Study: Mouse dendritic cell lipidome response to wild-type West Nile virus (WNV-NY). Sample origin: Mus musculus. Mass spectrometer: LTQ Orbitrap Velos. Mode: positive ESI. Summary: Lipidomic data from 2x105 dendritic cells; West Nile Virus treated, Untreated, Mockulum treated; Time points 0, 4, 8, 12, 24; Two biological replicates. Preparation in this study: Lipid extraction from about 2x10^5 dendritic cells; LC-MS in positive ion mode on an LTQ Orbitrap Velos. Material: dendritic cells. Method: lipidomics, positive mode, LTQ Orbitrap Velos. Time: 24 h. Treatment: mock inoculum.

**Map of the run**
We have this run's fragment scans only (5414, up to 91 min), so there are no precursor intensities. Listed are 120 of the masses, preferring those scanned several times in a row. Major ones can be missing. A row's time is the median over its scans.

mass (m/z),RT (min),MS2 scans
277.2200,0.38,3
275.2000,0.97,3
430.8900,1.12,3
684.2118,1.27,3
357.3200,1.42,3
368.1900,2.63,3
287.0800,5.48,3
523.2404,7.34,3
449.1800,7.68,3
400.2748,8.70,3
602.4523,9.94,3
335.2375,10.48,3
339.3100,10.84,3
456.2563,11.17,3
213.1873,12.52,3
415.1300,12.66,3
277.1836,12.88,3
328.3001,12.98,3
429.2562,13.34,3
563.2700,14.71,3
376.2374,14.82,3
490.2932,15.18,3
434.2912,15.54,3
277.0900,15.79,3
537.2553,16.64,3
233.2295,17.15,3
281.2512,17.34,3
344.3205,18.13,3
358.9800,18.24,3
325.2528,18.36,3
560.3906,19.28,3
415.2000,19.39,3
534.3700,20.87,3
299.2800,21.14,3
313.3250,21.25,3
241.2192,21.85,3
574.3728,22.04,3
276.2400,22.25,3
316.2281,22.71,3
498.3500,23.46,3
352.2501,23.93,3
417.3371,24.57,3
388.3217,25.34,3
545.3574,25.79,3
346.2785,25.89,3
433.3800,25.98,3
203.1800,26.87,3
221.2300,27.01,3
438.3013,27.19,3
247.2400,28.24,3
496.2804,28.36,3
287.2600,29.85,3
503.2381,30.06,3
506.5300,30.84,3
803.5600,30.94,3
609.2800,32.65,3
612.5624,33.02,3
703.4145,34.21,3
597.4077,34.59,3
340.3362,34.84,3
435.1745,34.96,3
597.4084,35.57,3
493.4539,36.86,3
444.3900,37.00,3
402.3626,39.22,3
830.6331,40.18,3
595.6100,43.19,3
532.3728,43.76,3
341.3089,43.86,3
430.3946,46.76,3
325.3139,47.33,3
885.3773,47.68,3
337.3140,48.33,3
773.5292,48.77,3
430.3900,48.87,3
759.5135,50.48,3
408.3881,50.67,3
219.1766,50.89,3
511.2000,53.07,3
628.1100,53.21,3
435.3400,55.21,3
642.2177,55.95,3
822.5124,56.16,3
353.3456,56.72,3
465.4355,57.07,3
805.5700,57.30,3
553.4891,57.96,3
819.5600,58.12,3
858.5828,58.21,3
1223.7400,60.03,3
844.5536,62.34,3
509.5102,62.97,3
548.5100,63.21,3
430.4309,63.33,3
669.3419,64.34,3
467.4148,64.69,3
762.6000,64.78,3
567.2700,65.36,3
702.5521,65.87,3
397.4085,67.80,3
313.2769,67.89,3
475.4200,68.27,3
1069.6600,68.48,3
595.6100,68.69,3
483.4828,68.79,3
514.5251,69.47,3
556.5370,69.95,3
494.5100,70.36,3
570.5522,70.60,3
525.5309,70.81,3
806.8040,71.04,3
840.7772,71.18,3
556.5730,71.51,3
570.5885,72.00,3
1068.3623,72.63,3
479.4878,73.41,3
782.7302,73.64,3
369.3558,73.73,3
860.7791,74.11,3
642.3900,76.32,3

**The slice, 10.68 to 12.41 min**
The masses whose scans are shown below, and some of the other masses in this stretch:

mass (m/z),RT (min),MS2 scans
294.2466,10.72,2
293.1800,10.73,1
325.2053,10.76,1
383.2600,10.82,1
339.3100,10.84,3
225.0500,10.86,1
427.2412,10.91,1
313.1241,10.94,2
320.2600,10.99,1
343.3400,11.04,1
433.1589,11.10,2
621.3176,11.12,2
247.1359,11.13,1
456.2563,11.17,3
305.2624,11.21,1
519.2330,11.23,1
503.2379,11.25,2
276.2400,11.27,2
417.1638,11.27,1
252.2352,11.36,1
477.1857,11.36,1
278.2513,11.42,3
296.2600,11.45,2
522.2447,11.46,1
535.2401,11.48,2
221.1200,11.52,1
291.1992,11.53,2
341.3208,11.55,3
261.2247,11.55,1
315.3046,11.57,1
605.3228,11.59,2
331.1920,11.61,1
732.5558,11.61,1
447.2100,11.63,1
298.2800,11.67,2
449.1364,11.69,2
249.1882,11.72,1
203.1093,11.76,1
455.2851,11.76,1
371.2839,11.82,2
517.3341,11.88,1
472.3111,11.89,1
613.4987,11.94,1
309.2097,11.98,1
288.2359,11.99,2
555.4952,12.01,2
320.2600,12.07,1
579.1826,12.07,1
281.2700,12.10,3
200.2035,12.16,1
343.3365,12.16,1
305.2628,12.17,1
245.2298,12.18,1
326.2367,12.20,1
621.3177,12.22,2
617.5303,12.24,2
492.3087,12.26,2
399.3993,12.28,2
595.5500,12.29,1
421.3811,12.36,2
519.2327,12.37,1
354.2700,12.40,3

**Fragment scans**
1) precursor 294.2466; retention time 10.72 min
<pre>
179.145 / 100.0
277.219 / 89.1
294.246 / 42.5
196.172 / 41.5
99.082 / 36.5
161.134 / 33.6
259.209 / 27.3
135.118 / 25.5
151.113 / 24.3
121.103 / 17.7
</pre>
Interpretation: A weak lead: FA 18:3;O amide, C18H31NO2, [M+H]+. Estimated probability 0.65.
Peaks: m/z 294.246 C18H32NO2+ precursor; m/z 277.219 C18H29O2+ (NH3 lost); m/z 259.209 C18H27O+ (H2O + NH3 lost); m/z 196.172 C12H22NO+ (C6H10O lost); m/z 179.145 C12H19O+ (C6H13NO lost); m/z 161.134 C12H17+ (C6H15NO2 lost); m/z 151.113 C10H15O+ (C8H17NO lost); m/z 135.118 C10H15+ (C8H17NO2 lost); m/z 121.103 C9H13+ (C9H19NO2 lost); m/z 99.082 C6H11O+ (C12H21NO lost)

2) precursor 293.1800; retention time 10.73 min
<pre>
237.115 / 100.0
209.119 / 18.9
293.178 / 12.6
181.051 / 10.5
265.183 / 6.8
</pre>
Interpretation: Ion formula probably C17H25O4+. Estimated probability 0.77.
Peaks: m/z 293.178 C17H25O4+ precursor; m/z 265.183 C16H25O3+ (CO lost); m/z 237.115 C13H17O4+ (C4H8 lost); m/z 209.119 C12H17O3+ (C5H8O lost); m/z 181.051 C9H9O4+ (C8H16 lost)

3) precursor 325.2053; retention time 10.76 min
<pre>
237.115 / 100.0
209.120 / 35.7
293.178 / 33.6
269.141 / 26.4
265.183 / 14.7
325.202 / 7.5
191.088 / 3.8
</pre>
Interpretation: C18H29O5+; most likely C18H28O5 as [M+H]+. No structure assigned. Estimated probability 0.80.
Peaks: m/z 325.202 C18H29O5+ precursor; m/z 293.178 C17H25O4+ (CH4O lost); m/z 269.141 C14H21O5+ (C4H8 lost); m/z 265.183 C16H25O3+ (C2H4O2 lost); m/z 237.115 C13H17O4+ (C5H12O lost); m/z 209.120 C12H17O3+ (C6H12O2 lost)

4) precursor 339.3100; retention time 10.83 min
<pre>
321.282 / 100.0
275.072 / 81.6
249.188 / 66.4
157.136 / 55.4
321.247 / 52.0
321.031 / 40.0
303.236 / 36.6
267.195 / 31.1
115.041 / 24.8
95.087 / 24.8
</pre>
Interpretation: Low-mass fragments fit 115.041 C5H7O3+, 95.087 C7H11+.

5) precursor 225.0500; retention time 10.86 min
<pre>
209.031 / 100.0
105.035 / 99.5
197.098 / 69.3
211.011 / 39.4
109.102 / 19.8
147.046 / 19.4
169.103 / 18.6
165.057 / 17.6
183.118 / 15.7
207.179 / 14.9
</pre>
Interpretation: Unassigned.

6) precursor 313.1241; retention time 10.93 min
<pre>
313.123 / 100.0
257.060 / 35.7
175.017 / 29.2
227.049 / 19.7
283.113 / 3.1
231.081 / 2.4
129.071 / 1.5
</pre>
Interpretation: Formula candidates: C15H22O5P+ 0.10.

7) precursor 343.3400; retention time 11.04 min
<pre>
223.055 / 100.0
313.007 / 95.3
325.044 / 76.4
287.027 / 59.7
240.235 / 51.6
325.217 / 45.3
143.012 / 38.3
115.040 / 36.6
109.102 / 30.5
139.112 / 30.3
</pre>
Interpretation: Low-mass fragments fit 115.040 C5H7O3+, 109.102 C8H13+.

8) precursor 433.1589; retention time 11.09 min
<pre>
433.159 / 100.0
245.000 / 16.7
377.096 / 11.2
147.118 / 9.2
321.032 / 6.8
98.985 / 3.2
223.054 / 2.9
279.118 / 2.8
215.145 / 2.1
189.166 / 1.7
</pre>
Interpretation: Formula candidates: C19H31O7P2+ 0.09. Mass differences fit C4H8 to 377.096. Low-mass fragments fit 147.118 C11H15+.

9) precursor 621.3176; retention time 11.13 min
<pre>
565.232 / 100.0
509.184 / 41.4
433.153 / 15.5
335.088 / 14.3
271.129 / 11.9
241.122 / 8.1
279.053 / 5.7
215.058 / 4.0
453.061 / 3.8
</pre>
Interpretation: The ion is C33H51O7P2+. This scan alone may not settle the call.

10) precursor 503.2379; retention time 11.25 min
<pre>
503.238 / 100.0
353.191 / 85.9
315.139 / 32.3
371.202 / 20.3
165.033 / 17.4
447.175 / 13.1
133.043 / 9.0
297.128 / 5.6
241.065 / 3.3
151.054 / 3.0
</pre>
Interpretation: Formula candidates: C24H41O7P2+ 0.38. Mass differences fit C4H8 to 447.175.

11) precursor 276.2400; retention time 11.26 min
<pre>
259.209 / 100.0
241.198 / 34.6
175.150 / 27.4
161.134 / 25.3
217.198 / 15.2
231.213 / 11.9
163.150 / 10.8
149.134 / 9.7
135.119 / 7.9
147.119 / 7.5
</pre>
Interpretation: No confident match or formula.

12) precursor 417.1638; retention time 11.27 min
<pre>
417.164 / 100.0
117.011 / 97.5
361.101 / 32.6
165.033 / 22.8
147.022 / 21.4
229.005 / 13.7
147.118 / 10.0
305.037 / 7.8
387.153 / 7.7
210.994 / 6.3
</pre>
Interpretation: [M+H]+ of C19H30O6P2; a weak lead is CC(C)(C)c1ccc(OP2OCC3(COP(O)OC3)CO2)c(C(C)(C)C)c1 or something close to it. Estimated probability 0.52.
Peaks: m/z 417.164 C19H31O6P2+ precursor; m/z 387.153 C18H29O5P2+ (CH2O lost); m/z 361.101 C15H23O6P2+ (C4H8 lost); m/z 305.037 C11H15O6P2+ (C8H16 lost); m/z 229.005 C5H11O6P2+ (C14H20 lost); m/z 210.994 C5H9O5P2+; m/z 147.118 C11H15+; m/z 147.022 C5H8O3P+
Chance of each structure for C19H30O6P2 [M+H]+: CC(C)(C)c1ccc(OP2OCC3(COP(O)OC3)CO2)c(C(C)(C)C)c1 (35%); CC(C)(C)c1cccc(C(C)(C)C)c1OP1OCC2(COP(O)OC2)CO1 (in silico) (3%); something else (62%)

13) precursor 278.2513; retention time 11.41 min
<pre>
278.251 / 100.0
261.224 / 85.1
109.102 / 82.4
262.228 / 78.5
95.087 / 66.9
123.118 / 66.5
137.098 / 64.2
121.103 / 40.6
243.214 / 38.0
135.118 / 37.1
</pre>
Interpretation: Ion formula probably C18H32NO+. Estimated probability 0.59.
Peaks: m/z 278.251 C18H32NO+ precursor; m/z 261.224 C18H29O+ (NH3 lost); m/z 243.214 C18H27+ (H2O + NH3 lost); m/z 137.098 C9H13O+ (C9H19N lost); m/z 135.118 C10H15+ (C8H17NO lost); m/z 123.118 C9H15+ (C9H17NO lost); m/z 121.103 C9H13+ (C9H19NO lost); m/z 109.102 C8H13+ (C10H19NO lost); m/z 95.087 C7H11+ (C11H21NO lost)

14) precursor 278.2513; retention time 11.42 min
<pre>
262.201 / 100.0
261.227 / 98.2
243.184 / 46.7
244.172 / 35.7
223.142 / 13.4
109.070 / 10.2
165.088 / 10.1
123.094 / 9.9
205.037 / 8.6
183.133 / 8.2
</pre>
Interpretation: The ion is C18H32NO+. This scan alone may not settle the call. Some main peaks are unassigned, so the spectrum may be mixed.

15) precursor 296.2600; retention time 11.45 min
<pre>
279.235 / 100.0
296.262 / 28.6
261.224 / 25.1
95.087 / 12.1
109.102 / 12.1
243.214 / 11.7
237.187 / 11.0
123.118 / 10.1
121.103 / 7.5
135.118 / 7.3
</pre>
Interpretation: Probably FA 18:3, C18H30O2, as [M+NH4]+. Estimated probability 0.86.
Peaks: m/z 296.262 C18H34NO2+ precursor; m/z 279.235 C18H31O2+ (NH3 lost); m/z 261.224 C18H29O+ (H2O + NH3 lost); m/z 243.214 C18H27+ (2 H2O + NH3 lost); m/z 237.187 C15H25O2+ (C3H9N lost); m/z 135.118 C10H15+ (C8H19NO2 lost); m/z 123.118 C9H15+ (C9H19NO2 lost); m/z 121.103 C9H13+ (C9H21NO2 lost); m/z 109.102 C8H13+ (C10H21NO2 lost); m/z 95.087 C7H11+

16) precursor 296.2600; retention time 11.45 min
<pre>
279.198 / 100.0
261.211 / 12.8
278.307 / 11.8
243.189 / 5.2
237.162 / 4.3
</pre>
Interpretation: Ion formula probably C18H34NO2+. Another ion of the same compound would help confirm this. Some main peaks are unassigned, so the spectrum may be mixed.

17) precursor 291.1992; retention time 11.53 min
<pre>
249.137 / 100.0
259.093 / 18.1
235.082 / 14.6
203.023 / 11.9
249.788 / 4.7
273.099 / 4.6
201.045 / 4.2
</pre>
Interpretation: The ion is C18H27O3+. This scan alone may not settle the call. Some main peaks are unassigned, so the spectrum may be mixed.

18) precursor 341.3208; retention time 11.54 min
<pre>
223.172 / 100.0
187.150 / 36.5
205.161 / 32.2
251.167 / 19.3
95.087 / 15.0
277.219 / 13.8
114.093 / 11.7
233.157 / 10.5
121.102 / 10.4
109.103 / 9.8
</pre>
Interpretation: Low-mass fragments fit 121.102 C9H13+, 114.093 C6H12NO+, 109.103 C8H13+, 95.087 C7H11+.

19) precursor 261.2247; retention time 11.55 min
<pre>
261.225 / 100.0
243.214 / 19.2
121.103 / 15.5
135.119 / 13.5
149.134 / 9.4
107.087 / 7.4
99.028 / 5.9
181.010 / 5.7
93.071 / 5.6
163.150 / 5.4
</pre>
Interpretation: A weak lead: FA 18:3, C18H30O2, [M+H-H2O]+. Estimated probability 0.52.
Peaks: m/z 261.225 C18H29O+ precursor; m/z 243.214 C18H27+ (H2O lost); m/z 163.150 C12H19+ (C6H10O lost); m/z 149.134 C11H17+ (C7H12O lost); m/z 135.119 C10H15+ (C8H14O lost); m/z 121.103 C9H13+ (C9H16O lost); m/z 107.087 C8H11+ (C10H18O lost); m/z 93.071 C7H9+ (C11H20O lost)

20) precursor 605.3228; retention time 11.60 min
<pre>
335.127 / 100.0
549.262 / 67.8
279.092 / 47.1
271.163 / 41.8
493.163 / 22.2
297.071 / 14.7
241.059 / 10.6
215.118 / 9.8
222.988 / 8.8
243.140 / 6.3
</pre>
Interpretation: The ion is C33H51O6P2+. This scan alone may not settle the call.

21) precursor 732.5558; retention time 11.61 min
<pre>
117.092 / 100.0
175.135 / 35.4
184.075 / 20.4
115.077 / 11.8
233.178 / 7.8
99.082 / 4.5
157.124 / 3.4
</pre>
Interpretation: [M+NH4]+ of C36H74O13, probably PPG (12), CC(O)COC(C)COC(C)COC(C)COC(C)COC(C)COC(C)COC(C)COC(C)COC(C)COC(C)COC(C)CO. Estimated probability 0.87. Likely class: Organooxygen compounds.
Peaks: m/z 233.178 C12H25O4+; m/z 175.135 C9H19O3+; m/z 117.092 C6H13O2+; m/z 115.077 C6H11O2+; m/z 99.082 C6H11O+
Chance of each structure for C36H74O13 [M+NH4]+: PPG (12), CC(O)COC(C)COC(C)COC(C)COC(C)COC(C)COC(C)COC(C)COC(C)COC(C)COC(C)COC(C)CO (87%); something else (13%)

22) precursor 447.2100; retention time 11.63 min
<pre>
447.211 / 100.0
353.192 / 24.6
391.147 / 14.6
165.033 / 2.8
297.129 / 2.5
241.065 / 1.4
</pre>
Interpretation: Formula candidates: C21H37O6P2+ 0.34. Mass differences fit C4H8 to 391.147.

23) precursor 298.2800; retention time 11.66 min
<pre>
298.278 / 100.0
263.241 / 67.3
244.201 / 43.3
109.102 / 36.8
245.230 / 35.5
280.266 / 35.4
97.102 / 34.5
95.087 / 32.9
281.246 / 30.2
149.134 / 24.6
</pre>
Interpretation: Low-mass fragments fit 97.102 C7H13+, 95.087 C7H11+.

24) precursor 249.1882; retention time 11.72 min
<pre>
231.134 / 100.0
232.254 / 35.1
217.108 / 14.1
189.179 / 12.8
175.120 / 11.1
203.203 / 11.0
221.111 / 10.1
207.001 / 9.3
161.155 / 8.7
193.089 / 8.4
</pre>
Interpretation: Ion formula probably C16H25O2+. This spectrum alone may not be enough to confirm it. Some main peaks are unassigned, so the spectrum may be mixed.

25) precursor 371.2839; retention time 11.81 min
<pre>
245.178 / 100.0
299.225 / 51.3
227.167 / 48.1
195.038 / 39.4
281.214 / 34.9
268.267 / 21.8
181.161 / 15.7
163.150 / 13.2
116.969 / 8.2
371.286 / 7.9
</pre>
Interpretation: Formula candidates: C21H39O5+ 0.50. The first would be C21H38O5 as [M+H]+. Assuming C21H39O5+: fragments: 299.225 C17H31O4+, 281.214 C17H29O3+, 245.178 C13H25O4+, 227.167 C13H23O3+, 181.161 C12H21O+, 163.150 C12H19+.

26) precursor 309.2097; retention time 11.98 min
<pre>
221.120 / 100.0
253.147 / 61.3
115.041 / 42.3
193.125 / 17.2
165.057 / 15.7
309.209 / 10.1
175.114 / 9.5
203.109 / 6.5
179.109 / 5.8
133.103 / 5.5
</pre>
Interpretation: C18H29O4+; most likely C18H28O4 as [M+H]+. No structure assigned. Estimated probability 0.95.
Peaks: m/z 309.209 C18H29O4+ precursor; m/z 253.147 C14H21O4+ (C4H8 lost); m/z 221.120 C13H17O3+ (C5H12O lost); m/z 193.125 C12H17O2+ (C6H12O2 lost); m/z 179.109 C11H15O2+ (C7H14O2 lost); m/z 175.114 C12H15O+ (C6H14O3 lost); m/z 165.057 C9H9O3+ (C9H20O lost); m/z 133.103 C10H13+ (C8H16O4 lost); m/z 115.041 C5H7O3+ (C13H22O lost)

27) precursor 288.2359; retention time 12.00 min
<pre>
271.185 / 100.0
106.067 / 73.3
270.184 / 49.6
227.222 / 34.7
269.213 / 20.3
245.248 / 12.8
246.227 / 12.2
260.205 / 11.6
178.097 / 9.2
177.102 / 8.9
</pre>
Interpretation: Mass differences fit C2H4 to 260.205, C2H2O to 246.227. Low-mass fragments fit 106.067 C7H8N+.

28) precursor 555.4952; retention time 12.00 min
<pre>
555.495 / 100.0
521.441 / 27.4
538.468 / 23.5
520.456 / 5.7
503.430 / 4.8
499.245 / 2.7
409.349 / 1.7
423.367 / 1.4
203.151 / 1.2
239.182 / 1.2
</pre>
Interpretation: Formula candidates: C36H63N2O2+ 0.63. The first would be C36H62N2O2 as [M+H]+. Assuming C36H63N2O2+: fragment formulas: 538.468 C36H60NO2+, 520.456 C36H58NO+, 423.367 C30H47O+, 409.349 C29H45O+, 239.182 C18H23+.

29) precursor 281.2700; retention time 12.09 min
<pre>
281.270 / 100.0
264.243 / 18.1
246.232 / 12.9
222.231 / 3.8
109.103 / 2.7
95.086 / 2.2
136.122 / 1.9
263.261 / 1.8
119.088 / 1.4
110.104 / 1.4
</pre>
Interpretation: Mass differences fit NH3 to 264.243, H2O + NH3 to 246.232.

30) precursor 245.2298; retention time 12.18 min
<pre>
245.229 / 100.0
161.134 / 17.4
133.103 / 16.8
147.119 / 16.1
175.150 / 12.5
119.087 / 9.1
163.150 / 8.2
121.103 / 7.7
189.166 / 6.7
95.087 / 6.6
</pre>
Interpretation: The ion is C18H29+. Estimated probability 1.00.
Peaks: m/z 245.229 C18H29+ precursor; m/z 189.166 C14H21+ (C4H8 lost); m/z 175.150 C13H19+ (C5H10 lost); m/z 163.150 C12H19+ (C6H10 lost); m/z 161.134 C12H17+ (C6H12 lost); m/z 147.119 C11H15+ (C7H14 lost); m/z 133.103 C10H13+ (C8H16 lost); m/z 121.103 C9H13+ (C9H16 lost); m/z 119.087 C9H11+ (C9H18 lost); m/z 95.087 C7H11+ (C11H18 lost)
Chance of each structure for C18H30O [M+H-H2O]+: octadeca-7,9,12,15-tetraen-6-ol, CCC=CCC=CCC=CC=CC(O)CCCCC (26%); octadeca-3,6,10,12-tetraen-9-ol, CCC=CCC=CCC(O)C=CC=CCCCCC (6%); octadeca-4,6,9,12-tetraen-3-ol, CCCCCC=CCC=CCC=CC=CC(O)CC (4%); something else (64%)

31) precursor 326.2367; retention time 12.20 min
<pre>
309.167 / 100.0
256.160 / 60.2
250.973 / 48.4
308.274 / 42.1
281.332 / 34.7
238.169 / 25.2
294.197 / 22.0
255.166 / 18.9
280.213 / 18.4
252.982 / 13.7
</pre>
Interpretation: Ion formula probably C18H32NO4+. This scan alone may not settle the call. Some main peaks are unassigned, so the spectrum may be mixed.

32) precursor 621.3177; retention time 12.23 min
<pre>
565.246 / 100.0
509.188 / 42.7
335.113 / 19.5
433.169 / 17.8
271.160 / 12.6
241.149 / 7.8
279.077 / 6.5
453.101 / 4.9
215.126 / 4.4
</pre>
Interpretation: The ion is C33H51O7P2+. This scan alone may not settle the call.

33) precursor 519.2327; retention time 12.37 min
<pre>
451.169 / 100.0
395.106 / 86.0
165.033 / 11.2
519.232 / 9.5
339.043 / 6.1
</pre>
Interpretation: Ion formula probably C24H41O8P2+. Estimated probability 0.56.
Peaks: m/z 519.232 C24H41O8P2+ precursor; m/z 451.169 C19H33O8P2+ (C5H8 lost); m/z 395.106 C15H25O8P2+ (C9H16 lost); m/z 339.043 C11H17O8P2+ (C13H24 lost); m/z 165.033 C5H10O4P+
Chance of each structure for C24H40O8P2 [M+H]+: CC1(C)COP(=O)(Oc2cc(C(C)(C)C)c(OP3(=O)OCC(C)(C)CO3)cc2C(C)(C)C)OC1 (in silico) (15%); something else (85%)

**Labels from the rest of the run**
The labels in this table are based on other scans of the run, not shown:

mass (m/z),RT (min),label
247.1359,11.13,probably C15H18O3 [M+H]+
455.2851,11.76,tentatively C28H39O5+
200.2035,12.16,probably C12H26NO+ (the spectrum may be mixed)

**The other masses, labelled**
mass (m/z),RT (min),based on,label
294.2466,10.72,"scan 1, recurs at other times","tentatively FA 18:3;O amide, C18H31NO2 [M+H]+ (perhaps background, or a peak's tail)"
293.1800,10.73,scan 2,tentatively C17H25O4+
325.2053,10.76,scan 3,probably C18H28O5 [M+H]+
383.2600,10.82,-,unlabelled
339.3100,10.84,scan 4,unlabelled
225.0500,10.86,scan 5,unlabelled
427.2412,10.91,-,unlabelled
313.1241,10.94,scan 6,unlabelled
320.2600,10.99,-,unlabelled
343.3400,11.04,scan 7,unlabelled
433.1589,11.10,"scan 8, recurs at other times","unlabelled (perhaps background, or a peak's tail)"
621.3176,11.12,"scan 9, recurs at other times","probably C33H51O7P2+ (perhaps background, or a peak's tail)"
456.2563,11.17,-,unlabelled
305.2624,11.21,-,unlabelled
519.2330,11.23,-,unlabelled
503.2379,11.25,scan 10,unlabelled
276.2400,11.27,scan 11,unlabelled
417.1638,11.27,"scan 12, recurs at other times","tentatively CC(C)(C)c1ccc(OP2OCC3(COP(O)OC3)CO2)c(C(C)(C)C)c1 or an isomer, C19H30O6P2 [M+H]+, usually a lab contaminant (perhaps background, or a peak's tail)"
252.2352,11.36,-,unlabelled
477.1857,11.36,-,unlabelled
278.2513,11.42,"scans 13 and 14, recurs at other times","tentatively C18H32NO+ (perhaps background, or a peak's tail)"
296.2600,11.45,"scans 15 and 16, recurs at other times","likely FA 18:3, C18H30O2 [M+NH4]+ (perhaps background, or a peak's tail)"
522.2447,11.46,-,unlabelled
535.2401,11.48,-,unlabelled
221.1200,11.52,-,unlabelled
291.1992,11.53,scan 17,probably C18H27O3+ (the spectrum may be mixed)
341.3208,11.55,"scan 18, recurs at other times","unlabelled (perhaps background, or a peak's tail)"
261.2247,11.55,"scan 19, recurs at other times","tentatively FA 18:3, C18H30O2 [M+H-H2O]+ (perhaps background, or a peak's tail)"
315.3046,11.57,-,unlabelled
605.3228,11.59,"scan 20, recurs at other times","probably C33H51O6P2+ (perhaps background, or a peak's tail)"
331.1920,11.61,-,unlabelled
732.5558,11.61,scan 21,"likely PPG (12), C36H74O13 [M+NH4]+, usually a lab contaminant"
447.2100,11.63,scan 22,unlabelled
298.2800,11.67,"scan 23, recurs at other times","unlabelled (perhaps background, or a peak's tail)"
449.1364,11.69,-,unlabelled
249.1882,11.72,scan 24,tentatively C16H25O2+ (the spectrum may be mixed)
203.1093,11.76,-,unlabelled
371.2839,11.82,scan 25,unlabelled
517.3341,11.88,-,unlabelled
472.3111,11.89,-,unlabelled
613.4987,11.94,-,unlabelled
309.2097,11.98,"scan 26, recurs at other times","probably C18H28O4 [M+H]+ (perhaps background, or a peak's tail)"
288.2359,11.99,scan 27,unlabelled
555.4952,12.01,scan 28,unlabelled
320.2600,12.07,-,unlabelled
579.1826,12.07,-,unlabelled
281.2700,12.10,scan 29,unlabelled
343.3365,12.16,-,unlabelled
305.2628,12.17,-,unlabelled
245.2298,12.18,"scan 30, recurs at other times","C18H29+ (perhaps background, or a peak's tail)"
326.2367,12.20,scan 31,tentatively C18H32NO4+ (the spectrum may be mixed)
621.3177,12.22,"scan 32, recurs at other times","probably C33H51O7P2+ (perhaps background, or a peak's tail)"
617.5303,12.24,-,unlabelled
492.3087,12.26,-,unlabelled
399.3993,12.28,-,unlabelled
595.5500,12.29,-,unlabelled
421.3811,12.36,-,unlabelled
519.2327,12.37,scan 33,tentatively C24H41O8P2+
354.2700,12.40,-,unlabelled